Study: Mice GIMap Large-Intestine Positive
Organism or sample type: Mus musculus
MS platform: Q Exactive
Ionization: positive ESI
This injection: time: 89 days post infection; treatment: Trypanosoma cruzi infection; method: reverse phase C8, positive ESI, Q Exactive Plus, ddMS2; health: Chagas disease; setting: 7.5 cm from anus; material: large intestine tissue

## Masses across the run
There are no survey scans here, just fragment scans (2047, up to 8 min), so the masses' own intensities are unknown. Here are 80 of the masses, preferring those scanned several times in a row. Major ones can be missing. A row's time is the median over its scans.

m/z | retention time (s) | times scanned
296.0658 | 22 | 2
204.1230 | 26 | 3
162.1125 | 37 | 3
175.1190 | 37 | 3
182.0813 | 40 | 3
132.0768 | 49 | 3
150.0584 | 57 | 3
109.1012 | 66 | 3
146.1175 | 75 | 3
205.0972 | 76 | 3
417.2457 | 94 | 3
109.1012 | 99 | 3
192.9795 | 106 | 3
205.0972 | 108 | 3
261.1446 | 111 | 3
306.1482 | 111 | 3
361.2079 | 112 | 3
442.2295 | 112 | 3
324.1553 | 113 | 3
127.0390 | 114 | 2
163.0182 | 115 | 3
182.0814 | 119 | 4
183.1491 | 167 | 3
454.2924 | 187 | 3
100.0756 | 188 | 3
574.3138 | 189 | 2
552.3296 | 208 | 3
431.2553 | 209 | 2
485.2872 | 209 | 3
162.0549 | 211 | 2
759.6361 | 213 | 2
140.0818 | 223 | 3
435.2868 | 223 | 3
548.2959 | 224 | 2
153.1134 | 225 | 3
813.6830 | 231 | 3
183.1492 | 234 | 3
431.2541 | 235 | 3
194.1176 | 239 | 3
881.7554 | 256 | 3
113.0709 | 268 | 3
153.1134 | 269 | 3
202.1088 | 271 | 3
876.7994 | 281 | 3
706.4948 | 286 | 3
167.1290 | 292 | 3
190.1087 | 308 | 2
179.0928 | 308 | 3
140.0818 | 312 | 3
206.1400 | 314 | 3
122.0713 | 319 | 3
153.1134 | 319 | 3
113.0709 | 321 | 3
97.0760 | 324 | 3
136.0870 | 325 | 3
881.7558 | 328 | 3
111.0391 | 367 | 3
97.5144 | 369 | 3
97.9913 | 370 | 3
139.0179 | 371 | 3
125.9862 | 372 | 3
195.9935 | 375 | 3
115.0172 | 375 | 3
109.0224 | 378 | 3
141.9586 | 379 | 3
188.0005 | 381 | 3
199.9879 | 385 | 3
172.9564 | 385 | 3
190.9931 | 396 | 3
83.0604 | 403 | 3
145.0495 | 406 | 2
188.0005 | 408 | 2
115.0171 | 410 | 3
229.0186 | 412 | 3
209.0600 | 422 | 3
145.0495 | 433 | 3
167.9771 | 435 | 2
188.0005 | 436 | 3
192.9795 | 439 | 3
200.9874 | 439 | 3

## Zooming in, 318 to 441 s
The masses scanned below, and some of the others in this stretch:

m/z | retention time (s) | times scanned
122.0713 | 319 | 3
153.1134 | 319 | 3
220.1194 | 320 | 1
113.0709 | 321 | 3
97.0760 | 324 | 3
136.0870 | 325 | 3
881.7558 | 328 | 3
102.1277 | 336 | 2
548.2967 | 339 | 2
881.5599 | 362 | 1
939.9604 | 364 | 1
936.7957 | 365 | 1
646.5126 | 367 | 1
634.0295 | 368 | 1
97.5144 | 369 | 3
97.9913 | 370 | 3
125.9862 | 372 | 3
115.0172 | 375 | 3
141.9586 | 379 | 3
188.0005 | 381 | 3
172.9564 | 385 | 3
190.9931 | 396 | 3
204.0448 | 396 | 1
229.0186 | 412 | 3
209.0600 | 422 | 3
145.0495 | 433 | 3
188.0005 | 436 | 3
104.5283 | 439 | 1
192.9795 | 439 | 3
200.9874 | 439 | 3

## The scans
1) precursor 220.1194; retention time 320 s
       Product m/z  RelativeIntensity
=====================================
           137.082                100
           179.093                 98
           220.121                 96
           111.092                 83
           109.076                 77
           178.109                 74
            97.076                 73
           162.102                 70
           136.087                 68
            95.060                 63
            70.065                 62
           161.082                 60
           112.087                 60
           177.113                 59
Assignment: Tentative composition C10H14N5O+. (p = 0.64).
Peak assignments:
70.065: C4H8N+ loss of C6H6N4O
95.060: C5H7N2+ loss of C5H7N3O
97.076: C5H9N2+ loss of C5H5N3O
109.076: C6H9N2+ loss of C4H5N3O
111.092: C6H11N2+ loss of C4H3N3O
112.087: C5H10N3+ loss of C5H4N2O
136.087: C7H10N3+ loss of C3H4N2O
137.082: C6H9N4+ loss of C4H5NO
161.082: C8H9N4+ loss of C2H5NO
162.102: C9H12N3+ loss of CH2N2O
178.109: C8H12N5+ loss of C2H2O
179.093: C8H11N4O+ loss of C2H3N
220.121: C10H14N5O+ precursor

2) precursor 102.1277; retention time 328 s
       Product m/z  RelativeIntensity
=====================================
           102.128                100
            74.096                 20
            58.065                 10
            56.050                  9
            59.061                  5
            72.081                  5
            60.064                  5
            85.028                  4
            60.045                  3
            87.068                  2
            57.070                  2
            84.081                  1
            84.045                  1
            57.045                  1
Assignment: The ion is C6H16N+. (p = 1.00). Likely class: Organonitrogen compounds. May be an in-source fragment.
Peak assignments:
57.070: C4H9+ loss of C2H7N
58.065: C3H8N+ loss of C3H8
72.081: C4H10N+ loss of C2H6
74.096: C4H12N+ loss of C2H4
102.128: C6H16N+ precursor

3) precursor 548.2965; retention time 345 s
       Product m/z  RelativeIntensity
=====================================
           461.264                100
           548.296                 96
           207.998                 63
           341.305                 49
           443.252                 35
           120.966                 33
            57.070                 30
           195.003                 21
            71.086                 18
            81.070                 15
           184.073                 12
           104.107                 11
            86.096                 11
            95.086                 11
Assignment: [M+Na]+ of LPS 18:0, C24H48NO9P. (p = 0.92).
Peak assignments:
57.070: C4H9+
71.086: C5H11+
81.070: C6H9+
86.096: C5H12N+
95.086: C7H11+
104.107: C5H14NO+
195.003: C3H9NaO6P+
207.998: C3H8NNaO6P+
341.305: C21H41O3+
443.252: C21H41NaO6P+ loss of C3H7NO3
461.264: C21H43NaO7P+ loss of C3H5NO2
548.296: C24H48NNaO9P+ precursor

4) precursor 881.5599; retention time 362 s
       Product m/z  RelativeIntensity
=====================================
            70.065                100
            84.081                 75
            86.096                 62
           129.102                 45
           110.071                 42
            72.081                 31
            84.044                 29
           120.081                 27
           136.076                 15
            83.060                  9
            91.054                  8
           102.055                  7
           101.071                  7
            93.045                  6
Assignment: Fragments with one fitting formula: 136.076 C8H10NO+, 129.102 C6H13N2O+, 120.081 C8H10N+, 110.071 C5H8N3+, 102.055 C4H8NO2+, 101.071 C4H9N2O+, 93.045 C5H5N2+, 91.054 C7H7+, 86.096 C5H12N+, 84.081 C5H10N+, 84.044 C4H6NO+, 83.060 C4H7N2+, 72.081 C4H10N+, 70.065 C4H8N+. Often a marker: 120.081 (phenylalanine immonium), 110.071 (histidine immonium), 86.096 (leucine or isoleucine immonium); isomers are possible. Formula: undetermined. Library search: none.

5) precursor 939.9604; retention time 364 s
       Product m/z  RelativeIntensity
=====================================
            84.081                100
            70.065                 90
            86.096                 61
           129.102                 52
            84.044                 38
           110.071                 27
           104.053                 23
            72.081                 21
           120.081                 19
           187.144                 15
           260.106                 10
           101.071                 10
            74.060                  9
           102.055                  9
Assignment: Fragments with one fitting formula: 129.102 C6H13N2O+, 120.081 C8H10N+, 110.071 C5H8N3+, 102.055 C4H8NO2+, 101.071 C4H9N2O+, 86.096 C5H12N+, 84.081 C5H10N+, 84.044 C4H6NO+, 74.060 C3H8NO+, 72.081 C4H10N+, 70.065 C4H8N+. Often a marker: 120.081 (phenylalanine immonium), 110.071 (histidine immonium), 86.096 (leucine or isoleucine immonium); isomers are possible. Formula: undetermined. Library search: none.

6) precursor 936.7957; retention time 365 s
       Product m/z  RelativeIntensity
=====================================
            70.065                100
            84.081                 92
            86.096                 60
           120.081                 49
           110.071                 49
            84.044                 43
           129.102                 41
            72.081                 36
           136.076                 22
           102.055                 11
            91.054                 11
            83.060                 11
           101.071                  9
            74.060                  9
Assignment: Fragments with one fitting formula: 136.076 C8H10NO+, 129.102 C6H13N2O+, 120.081 C8H10N+, 110.071 C5H8N3+, 102.055 C4H8NO2+, 101.071 C4H9N2O+, 91.054 C7H7+, 86.096 C5H12N+, 84.081 C5H10N+, 84.044 C4H6NO+, 83.060 C4H7N2+, 74.060 C3H8NO+, 72.081 C4H10N+, 70.065 C4H8N+. Often a marker: 136.076 (tyrosine immonium), 120.081 (phenylalanine immonium), 110.071 (histidine immonium); isomers are possible. Formula: undetermined. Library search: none.

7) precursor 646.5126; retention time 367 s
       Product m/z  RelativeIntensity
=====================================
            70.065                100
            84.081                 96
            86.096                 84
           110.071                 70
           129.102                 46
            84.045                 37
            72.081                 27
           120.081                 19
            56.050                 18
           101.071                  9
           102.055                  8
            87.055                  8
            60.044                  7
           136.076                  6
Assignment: Fragments with one fitting formula: 136.076 C8H10NO+, 129.102 C6H13N2O+, 120.081 C8H10N+, 110.071 C5H8N3+, 102.055 C4H8NO2+, 101.071 C4H9N2O+, 87.055 C3H7N2O+, 86.096 C5H12N+, 84.081 C5H10N+, 84.045 C4H6NO+, 72.081 C4H10N+, 70.065 C4H8N+, 60.044 C2H6NO+, 56.050 C3H6N+. Often a marker: 120.081 (phenylalanine immonium), 110.071 (histidine immonium), 86.096 (leucine or isoleucine immonium); isomers are possible. Formula: undetermined. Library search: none.

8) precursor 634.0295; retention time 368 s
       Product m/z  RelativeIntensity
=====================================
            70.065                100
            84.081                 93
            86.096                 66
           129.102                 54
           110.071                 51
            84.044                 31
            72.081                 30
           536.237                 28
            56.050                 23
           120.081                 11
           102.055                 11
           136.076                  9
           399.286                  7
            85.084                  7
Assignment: Fragments with one fitting formula: 136.076 C8H10NO+, 129.102 C6H13N2O+, 120.081 C8H10N+, 110.071 C5H8N3+, 102.055 C4H8NO2+, 86.096 C5H12N+, 84.081 C5H10N+, 84.044 C4H6NO+, 72.081 C4H10N+, 70.065 C4H8N+, 56.050 C3H6N+. Often a marker: 110.071 (histidine immonium), 86.096 (leucine or isoleucine immonium), 84.081 (lysine or pipecolate immonium); isomers are possible. Formula: undetermined. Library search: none.

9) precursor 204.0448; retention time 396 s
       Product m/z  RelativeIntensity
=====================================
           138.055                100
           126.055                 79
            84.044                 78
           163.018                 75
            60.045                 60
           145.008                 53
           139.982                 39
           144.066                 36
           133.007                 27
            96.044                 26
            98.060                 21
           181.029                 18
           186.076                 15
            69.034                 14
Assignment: Fragments with one fitting formula: 144.066 C6H10NO3+, 126.055 C6H8NO2+, 98.060 C5H8NO+, 96.044 C5H6NO+, 84.044 C4H6NO+, 69.034 C4H5O+, 60.045 C2H6NO+. Often a marker: 84.044 (glutamate or glutamine fragment); isomers are possible. Formula: undetermined. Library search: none.

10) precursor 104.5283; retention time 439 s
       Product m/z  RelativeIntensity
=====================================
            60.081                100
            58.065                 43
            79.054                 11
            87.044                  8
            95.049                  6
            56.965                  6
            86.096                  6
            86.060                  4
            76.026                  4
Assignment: Formula: undetermined. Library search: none.

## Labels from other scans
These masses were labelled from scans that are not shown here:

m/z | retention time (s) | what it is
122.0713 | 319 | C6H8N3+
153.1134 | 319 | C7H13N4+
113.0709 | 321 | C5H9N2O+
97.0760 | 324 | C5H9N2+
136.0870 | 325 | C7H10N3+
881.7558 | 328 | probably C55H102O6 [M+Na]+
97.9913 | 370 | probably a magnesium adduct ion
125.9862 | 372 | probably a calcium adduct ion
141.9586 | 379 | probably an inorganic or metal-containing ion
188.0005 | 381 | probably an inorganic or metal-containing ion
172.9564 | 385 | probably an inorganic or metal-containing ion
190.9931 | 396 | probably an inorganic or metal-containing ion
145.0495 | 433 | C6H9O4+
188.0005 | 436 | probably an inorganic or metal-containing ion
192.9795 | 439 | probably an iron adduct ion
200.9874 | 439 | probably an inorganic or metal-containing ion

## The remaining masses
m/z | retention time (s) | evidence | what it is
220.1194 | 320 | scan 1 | tentatively C10H14N5O+
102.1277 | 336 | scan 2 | C6H16N+
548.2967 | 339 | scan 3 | LPS 18:0, C24H48NO9P [M+Na]+
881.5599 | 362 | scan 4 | no label
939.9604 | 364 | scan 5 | no label
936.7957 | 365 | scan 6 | no label
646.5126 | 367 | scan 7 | no label
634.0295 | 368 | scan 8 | no label
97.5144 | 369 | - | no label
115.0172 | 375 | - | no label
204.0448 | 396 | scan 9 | no label
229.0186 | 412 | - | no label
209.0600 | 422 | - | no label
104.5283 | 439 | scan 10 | no label